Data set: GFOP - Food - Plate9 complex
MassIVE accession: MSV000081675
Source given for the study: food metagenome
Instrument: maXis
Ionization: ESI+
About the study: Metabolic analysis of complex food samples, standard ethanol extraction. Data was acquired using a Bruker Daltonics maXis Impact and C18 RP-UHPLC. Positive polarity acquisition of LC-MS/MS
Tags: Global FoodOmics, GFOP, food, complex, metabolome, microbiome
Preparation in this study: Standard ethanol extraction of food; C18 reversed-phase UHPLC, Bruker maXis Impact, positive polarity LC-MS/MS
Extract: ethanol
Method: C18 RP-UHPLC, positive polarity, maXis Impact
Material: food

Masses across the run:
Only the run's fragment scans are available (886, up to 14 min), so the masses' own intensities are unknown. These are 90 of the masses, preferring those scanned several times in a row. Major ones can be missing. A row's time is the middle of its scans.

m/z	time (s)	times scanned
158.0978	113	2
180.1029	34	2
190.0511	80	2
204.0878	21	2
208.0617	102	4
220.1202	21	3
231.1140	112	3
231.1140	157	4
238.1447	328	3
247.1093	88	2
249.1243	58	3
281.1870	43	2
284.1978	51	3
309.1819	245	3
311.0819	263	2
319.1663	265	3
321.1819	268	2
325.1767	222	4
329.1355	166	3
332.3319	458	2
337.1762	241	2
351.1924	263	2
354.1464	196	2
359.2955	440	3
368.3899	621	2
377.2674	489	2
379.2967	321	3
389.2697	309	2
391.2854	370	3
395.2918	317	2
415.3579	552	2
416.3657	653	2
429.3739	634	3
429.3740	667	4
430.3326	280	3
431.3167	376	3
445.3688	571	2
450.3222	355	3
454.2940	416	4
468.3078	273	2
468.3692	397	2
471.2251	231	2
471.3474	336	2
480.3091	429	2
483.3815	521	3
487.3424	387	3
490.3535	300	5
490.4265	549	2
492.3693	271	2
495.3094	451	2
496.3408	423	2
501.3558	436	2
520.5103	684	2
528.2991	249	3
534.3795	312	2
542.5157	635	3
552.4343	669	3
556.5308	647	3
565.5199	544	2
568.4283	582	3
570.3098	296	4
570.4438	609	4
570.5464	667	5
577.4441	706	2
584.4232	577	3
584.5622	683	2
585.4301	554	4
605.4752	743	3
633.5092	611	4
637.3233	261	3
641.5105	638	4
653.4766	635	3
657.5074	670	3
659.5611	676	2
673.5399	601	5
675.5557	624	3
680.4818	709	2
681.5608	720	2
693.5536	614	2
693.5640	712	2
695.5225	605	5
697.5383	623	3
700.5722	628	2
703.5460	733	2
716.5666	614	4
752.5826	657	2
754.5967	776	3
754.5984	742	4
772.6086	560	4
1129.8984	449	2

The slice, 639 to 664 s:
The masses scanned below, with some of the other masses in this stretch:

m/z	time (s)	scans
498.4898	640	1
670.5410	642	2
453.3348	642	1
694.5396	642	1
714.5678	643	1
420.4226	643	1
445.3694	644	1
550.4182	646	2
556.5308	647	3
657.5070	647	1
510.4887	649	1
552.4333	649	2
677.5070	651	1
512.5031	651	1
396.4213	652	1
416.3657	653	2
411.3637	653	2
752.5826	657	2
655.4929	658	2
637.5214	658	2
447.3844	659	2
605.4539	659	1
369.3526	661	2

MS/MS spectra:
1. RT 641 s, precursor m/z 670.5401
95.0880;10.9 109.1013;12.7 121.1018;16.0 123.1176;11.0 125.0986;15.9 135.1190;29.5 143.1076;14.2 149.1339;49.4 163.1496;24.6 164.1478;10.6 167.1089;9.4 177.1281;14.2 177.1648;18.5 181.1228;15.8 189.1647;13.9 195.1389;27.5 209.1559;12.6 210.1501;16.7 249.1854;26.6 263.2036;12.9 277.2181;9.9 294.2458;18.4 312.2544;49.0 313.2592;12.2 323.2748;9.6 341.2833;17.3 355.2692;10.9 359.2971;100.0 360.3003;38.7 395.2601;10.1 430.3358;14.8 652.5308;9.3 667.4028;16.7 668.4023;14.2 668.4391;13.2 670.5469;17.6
Fragments with one fitting formula: 163.1496 C12H19+, 149.1339 C11H17+, 123.1176 C9H15+, 121.1018 C9H13+, 109.1013 C8H13+. Ranked ion formulas (unconfirmed): C37H72N3O7+, score 0.11.

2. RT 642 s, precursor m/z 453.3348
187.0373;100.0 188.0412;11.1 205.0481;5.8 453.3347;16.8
Ion formula probably C28H46NaO3+.
Ranked candidates for C28H46O3 [M+Na]+: Cc1c(O)cc2c(c1C=O)OC(C)(CCCC(C)CCCC(C)CCCC(C)C)CC2 0.11; Cc1cc(O)c(C=O)c2c1OC(C)(CCCC(C)CCCC(C)CCCC(C)C)CC2 0.10; CC(=O)c1c(O)ccc2c1OC(C)(CCCC(C)CCCC(C)CCCC(C)C)CC2 0.06; CC(=O)c1cc2c(cc1O)OC(C)(CCCC(C)CCCC(C)CCCC(C)C)CC2 0.04; other 0.69
Peaks: m/z 187.0373 C9H8NaO3+; m/z 453.3347 precursor

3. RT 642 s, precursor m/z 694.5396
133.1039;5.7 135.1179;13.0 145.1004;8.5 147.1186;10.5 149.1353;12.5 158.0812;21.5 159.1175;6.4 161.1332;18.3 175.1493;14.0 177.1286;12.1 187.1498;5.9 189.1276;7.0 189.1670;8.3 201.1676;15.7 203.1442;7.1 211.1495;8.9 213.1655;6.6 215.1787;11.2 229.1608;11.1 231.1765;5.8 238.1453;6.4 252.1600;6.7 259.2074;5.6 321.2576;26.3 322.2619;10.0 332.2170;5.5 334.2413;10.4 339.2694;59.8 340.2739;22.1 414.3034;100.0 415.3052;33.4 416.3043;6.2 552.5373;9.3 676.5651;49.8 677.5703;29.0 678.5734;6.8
[M+H-H2O]+ of C44H73NO6; a weak lead is CCCCCC=CCC=CCCCCCCCC(=O)OC1CCC2(C)C(CCC3C2CC(O)C2(C)C(C(C)CCC(=O)NCC(=O)O)CCC32)C1 or something close to it.
Peaks: m/z 135.1179 C10H15+; m/z 147.1186 C11H15+; m/z 158.0812 C7H12NO3+; m/z 159.1175 C12H15+; m/z 161.1332 C12H17+; m/z 175.1493 C13H19+; m/z 177.1286 C12H17O+; m/z 187.1498 C14H19+; m/z 189.1276 C13H17O+; m/z 203.1442 C14H19O+; m/z 211.1495 C16H19+; m/z 213.1655 C16H21+; m/z 229.1608 C16H21O+; m/z 231.1765 C16H23O+; m/z 238.1453 C13H20NO3+; m/z 252.1600 C14H22NO3+; m/z 259.2074 C18H27O+; m/z 334.2413 C20H32NO3+; m/z 339.2694 C24H35O+; m/z 414.3034 C26H40NO3+

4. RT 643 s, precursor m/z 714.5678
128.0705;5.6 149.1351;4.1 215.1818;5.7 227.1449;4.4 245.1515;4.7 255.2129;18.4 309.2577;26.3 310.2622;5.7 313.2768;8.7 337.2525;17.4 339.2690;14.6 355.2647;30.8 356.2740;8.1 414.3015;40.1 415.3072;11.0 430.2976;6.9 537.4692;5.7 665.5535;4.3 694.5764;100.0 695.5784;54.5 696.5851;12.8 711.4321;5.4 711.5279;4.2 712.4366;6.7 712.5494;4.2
Ion formula probably C44H76NO6+. Some main peaks are unassigned, so the spectrum may be mixed.

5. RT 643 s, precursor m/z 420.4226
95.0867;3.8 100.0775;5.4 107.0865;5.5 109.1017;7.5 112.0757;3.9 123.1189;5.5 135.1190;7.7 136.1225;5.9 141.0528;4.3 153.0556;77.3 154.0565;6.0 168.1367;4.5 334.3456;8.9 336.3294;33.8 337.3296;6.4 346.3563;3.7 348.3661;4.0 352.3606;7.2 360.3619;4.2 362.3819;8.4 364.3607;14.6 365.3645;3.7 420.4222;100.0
Neutral losses: C4H8 to 364.3607. Fragments with one fitting formula: 109.1017 C8H13+, 107.0865 C8H11+.

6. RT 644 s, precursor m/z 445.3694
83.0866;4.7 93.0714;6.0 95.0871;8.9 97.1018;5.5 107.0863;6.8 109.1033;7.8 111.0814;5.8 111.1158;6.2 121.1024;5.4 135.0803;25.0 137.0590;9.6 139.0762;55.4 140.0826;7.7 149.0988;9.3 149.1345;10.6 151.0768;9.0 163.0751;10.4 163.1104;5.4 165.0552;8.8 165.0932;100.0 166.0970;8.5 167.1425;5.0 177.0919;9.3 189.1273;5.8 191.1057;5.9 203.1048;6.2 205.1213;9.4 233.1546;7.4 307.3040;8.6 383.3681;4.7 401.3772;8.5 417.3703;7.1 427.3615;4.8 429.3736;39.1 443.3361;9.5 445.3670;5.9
The ion is C29H49O3+.

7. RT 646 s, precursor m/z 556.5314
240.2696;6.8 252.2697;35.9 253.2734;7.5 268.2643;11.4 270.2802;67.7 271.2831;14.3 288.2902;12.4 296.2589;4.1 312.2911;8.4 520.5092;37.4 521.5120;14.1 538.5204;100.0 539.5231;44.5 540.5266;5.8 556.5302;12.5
C34H70NO4+; most likely C34H69NO4 as [M+H]+. No structure assigned. Class: Sphingolipids.
Peaks: m/z 240.2696 C16H34N+; m/z 252.2697 C17H34N+; m/z 268.2643 C17H34NO+; m/z 270.2802 C17H36NO+; m/z 288.2902 C17H38NO2+; m/z 296.2589 C18H34NO2+; m/z 312.2911 C19H38NO2+; m/z 520.5092 C34H66NO2+ loss of 2 H2O; m/z 538.5204 C34H68NO3+ loss of H2O; m/z 556.5302 precursor

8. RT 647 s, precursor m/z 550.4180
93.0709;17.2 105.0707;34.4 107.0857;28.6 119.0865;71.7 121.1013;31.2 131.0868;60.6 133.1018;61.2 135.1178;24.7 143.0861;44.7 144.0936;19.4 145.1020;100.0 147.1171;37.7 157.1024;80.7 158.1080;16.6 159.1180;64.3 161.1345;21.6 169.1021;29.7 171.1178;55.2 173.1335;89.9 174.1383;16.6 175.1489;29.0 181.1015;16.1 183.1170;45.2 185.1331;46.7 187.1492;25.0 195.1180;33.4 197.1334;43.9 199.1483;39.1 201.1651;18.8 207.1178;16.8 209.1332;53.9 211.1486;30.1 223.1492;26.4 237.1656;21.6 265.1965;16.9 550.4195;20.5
Fragments with one fitting formula: 173.1335 C13H17+, 171.1178 C13H15+, 169.1021 C13H13+, 159.1180 C12H15+, 157.1024 C12H13+, 147.1171 C11H15+, 145.1020 C11H13+, 143.0861 C11H11+, 135.1178 C10H15+, 133.1018 C10H13+, 131.0868 C10H11+, 121.1013 C9H13+, 119.0865 C9H11+, 107.0857 C8H11+, 105.0707 C8H9+, 93.0709 C7H9+.

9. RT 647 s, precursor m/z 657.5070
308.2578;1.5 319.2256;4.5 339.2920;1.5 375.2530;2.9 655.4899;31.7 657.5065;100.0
Ion formula probably C39H70NaO6+. This ion alone may not settle the call.

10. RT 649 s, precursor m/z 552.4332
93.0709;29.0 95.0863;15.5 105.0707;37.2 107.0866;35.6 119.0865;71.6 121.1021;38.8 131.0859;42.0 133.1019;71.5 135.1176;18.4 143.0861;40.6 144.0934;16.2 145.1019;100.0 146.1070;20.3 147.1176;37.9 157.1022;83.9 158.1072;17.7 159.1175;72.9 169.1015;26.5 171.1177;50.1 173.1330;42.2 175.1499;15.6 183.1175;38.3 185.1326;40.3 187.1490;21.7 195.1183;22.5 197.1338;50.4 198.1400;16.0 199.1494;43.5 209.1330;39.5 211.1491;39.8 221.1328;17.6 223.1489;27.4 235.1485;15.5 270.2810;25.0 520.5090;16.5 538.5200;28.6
Fragments with one fitting formula: 173.1330 C13H17+, 171.1177 C13H15+, 169.1015 C13H13+, 159.1175 C12H15+, 157.1022 C12H13+, 147.1176 C11H15+, 145.1019 C11H13+, 143.0861 C11H11+, 135.1176 C10H15+, 133.1019 C10H13+, 131.0859 C10H11+, 121.1021 C9H13+, 119.0865 C9H11+, 107.0866 C8H11+, 105.0707 C8H9+, 95.0863 C7H11+, 93.0709 C7H9+.

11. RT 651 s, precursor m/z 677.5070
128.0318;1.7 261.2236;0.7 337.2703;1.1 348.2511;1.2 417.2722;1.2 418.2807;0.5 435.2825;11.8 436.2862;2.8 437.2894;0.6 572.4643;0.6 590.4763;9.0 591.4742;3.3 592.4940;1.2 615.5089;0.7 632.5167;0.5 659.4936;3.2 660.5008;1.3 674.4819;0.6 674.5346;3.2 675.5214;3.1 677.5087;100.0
C37H70N2NaO7+; most likely C37H70N2O7 as [M+Na]+. No structure assigned.

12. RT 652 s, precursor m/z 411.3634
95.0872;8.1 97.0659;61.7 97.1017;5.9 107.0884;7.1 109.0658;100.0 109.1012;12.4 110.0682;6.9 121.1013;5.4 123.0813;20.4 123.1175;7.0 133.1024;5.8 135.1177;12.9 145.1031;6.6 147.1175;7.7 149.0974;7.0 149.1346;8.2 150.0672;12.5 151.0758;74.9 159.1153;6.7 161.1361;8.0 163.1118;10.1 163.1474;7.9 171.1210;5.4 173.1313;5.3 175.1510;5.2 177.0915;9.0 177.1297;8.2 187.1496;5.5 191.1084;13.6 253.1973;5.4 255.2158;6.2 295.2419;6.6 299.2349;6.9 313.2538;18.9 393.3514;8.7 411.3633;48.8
Fragments with one fitting formula: 149.0974 C10H13O+, 147.1175 C11H15+, 135.1177 C10H15+, 133.1024 C10H13+, 123.1175 C9H15+, 121.1013 C9H13+, 109.1012 C8H13+, 109.0658 C7H9O+, 97.1017 C7H13+, 97.0659 C6H9O+.

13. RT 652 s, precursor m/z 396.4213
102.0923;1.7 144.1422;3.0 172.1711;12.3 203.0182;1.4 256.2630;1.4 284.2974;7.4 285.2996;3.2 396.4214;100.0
[M+H]+ of C26H53NO; a weak lead is N-octyloctadecanamide, CCCCCCCCCCCCCCCCCC(=O)NCCCCCCCC or something close to it. Class: Fatty Acyls.
Ranked candidates for C26H53NO [M+H]+: N-octyloctadecanamide, CCCCCCCCCCCCCCCCCC(=O)NCCCCCCCC 0.13; N-hexadecyldecanamide, CCCCCCCCCCCCCCCCNC(=O)CCCCCCCCC 0.12; 16-methyl-N-octylheptadecanamide, CCCCCCCCNC(=O)CCCCCCCCCCCCCCC(C)C 0.07; N,N-dioctyldecanamide, CCCCCCCCCC(=O)N(CCCCCCCC)CCCCCCCC 0.04; other 0.64
Peaks: m/z 102.0923 C5H12NO+; m/z 172.1711 C10H22NO+; m/z 284.2974 C18H38NO+ loss of C8H16; m/z 396.4214 precursor

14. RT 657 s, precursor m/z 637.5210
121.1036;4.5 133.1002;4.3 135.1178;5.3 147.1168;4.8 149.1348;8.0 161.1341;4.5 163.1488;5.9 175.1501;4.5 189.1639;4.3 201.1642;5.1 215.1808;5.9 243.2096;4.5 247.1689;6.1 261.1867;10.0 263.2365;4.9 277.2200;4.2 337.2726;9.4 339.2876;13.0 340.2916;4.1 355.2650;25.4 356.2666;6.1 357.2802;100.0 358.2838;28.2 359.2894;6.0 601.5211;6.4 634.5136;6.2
[M+H-H2O]+ of C42H70O5; a weak lead is CCCCCC=CCC=CCCCCCCCC(=O)OC1CCC2(C)C(CCC3C2CC(O)C2(C)C(C(C)CCC(=O)O)CCC32)C1 or something close to it.
Peaks: m/z 135.1178 C10H15+; m/z 147.1168 C11H15+; m/z 161.1341 C12H17+; m/z 163.1488 C12H19+; m/z 175.1501 C13H19+; m/z 189.1639 C14H21+; m/z 201.1642 C15H21+; m/z 215.1808 C16H23+; m/z 261.1867 C17H25O2+; m/z 355.2650 C24H35O2+; m/z 357.2802 C24H37O2+

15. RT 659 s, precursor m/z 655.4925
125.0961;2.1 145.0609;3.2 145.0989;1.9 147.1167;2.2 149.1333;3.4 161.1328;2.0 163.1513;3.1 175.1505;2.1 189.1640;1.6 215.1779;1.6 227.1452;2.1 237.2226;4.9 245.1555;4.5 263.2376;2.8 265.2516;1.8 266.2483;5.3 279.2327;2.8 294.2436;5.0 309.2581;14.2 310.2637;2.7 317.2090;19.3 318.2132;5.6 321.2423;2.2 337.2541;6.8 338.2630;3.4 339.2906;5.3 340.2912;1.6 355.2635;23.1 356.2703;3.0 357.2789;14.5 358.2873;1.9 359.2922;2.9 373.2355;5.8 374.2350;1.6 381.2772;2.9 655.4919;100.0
Ion formula probably C39H68NaO6+.
Peaks: m/z 125.0961 C8H13O+; m/z 149.1333 C11H17+; m/z 161.1328 C12H17+; m/z 189.1640 C14H21+; m/z 227.1452 C16H19O+; m/z 237.2226 C16H29O+; m/z 245.1555 C16H21O2+; m/z 265.2516 C16H34NaO+; m/z 317.2090 C18H30NaO3+; m/z 321.2423 C18H34NaO3+; m/z 338.2630 C24H34O+•; m/z 356.2703 C22H37NaO2+•; m/z 357.2789 C22H38NaO2+; m/z 359.2922 C22H40NaO2+; m/z 373.2355 C21H34NaO4+; m/z 381.2772 C24H38NaO2+; m/z 655.4919 precursor

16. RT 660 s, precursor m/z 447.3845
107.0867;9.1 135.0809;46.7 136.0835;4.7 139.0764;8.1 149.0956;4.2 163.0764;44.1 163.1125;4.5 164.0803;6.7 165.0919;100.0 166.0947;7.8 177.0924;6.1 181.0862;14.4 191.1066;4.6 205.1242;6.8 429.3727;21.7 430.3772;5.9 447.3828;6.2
The ion is C29H51O3+.
Peaks: m/z 107.0867 C8H11+; m/z 135.0809 C9H11O+; m/z 139.0764 C8H11O2+; m/z 163.0764 C10H11O2+; m/z 163.1125 C11H15O+; m/z 165.0919 C10H13O2+; m/z 177.0924 C11H13O2+; m/z 181.0862 C10H13O3+; m/z 205.1242 C13H17O2+; m/z 447.3828 precursor

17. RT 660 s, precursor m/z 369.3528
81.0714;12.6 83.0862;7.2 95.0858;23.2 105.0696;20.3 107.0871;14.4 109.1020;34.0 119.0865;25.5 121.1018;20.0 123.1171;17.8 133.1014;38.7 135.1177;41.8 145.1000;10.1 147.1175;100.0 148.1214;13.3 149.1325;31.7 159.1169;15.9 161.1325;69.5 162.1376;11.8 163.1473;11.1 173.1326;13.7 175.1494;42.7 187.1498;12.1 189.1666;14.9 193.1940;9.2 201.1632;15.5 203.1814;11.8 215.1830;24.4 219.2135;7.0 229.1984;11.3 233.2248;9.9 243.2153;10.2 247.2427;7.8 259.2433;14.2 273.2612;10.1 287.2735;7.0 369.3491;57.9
Fragments with one fitting formula: 149.1325 C11H17+, 147.1175 C11H15+, 135.1177 C10H15+, 133.1014 C10H13+, 123.1171 C9H15+, 121.1018 C9H13+, 119.0865 C9H11+, 109.1020 C8H13+, 107.0871 C8H11+, 105.0696 C8H9+, 95.0858 C7H11+, 83.0862 C6H11+.

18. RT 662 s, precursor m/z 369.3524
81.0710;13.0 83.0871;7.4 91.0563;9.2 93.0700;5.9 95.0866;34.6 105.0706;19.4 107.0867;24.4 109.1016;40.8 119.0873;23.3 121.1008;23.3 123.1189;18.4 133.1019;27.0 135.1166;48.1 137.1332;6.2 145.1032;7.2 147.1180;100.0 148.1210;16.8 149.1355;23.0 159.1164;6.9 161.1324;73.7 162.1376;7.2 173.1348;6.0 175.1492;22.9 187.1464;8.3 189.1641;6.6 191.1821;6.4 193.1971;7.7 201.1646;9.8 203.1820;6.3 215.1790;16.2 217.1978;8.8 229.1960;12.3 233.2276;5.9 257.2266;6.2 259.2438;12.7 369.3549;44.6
The ion is C27H45+. Class: Steroids and steroid derivatives. Possibly formed in the source.
Peaks: m/z 81.0710 C6H9+; m/z 93.0700 C7H9+; m/z 95.0866 C7H11+; m/z 105.0706 C8H9+; m/z 107.0867 C8H11+; m/z 109.1016 C8H13+; m/z 133.1019 C10H13+; m/z 137.1332 C10H17+; m/z 147.1180 C11H15+; m/z 175.1492 C13H19+ loss of C14H26; m/z 189.1641 C14H21+ loss of C13H24; m/z 193.1971 C14H25+ loss of C13H20; m/z 201.1646 C15H21+ loss of C12H24; m/z 229.1960 C17H25+ loss of C10H20; m/z 233.2276 C17H29+ loss of C10H16; m/z 257.2266 C19H29+ loss of C8H16; m/z 259.2438 C19H31+ loss of C8H14; m/z 369.3549 precursor

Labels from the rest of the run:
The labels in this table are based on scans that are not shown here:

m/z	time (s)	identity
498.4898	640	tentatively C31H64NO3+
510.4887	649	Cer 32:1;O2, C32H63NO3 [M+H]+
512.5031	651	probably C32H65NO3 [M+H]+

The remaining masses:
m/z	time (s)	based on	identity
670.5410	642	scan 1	unknown
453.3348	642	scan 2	tentatively C28H46NaO3+
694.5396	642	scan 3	tentatively CCCCCC=CCC=CCCCCCCCC(=O)OC1CCC2(C)C(CCC3C2CC(O)C2(C)C(C(C)CCC(=O)NCC(=O)O)CCC32)C1 or an isomer, C44H73NO6 [M+H-H2O]+
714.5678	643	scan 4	tentatively C44H76NO6+ (the spectrum may be mixed)
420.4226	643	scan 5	unknown
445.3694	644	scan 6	probably C29H49O3+
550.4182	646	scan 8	unknown
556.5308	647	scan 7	probably C34H69NO4 [M+H]+
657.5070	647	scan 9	tentatively C39H70NaO6+
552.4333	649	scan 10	unknown
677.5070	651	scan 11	probably C37H70N2O7 [M+Na]+
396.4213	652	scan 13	tentatively N-octyloctadecanamide or an isomer, C26H53NO [M+H]+, usually a lab contaminant
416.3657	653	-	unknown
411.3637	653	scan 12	unknown
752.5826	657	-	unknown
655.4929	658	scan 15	tentatively C39H68NaO6+
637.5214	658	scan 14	tentatively CCCCCC=CCC=CCCCCCCCC(=O)OC1CCC2(C)C(CCC3C2CC(O)C2(C)C(C(C)CCC(=O)O)CCC32)C1 or an isomer, C42H70O5 [M+H-H2O]+
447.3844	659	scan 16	C29H51O3+
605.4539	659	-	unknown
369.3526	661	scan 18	C27H45+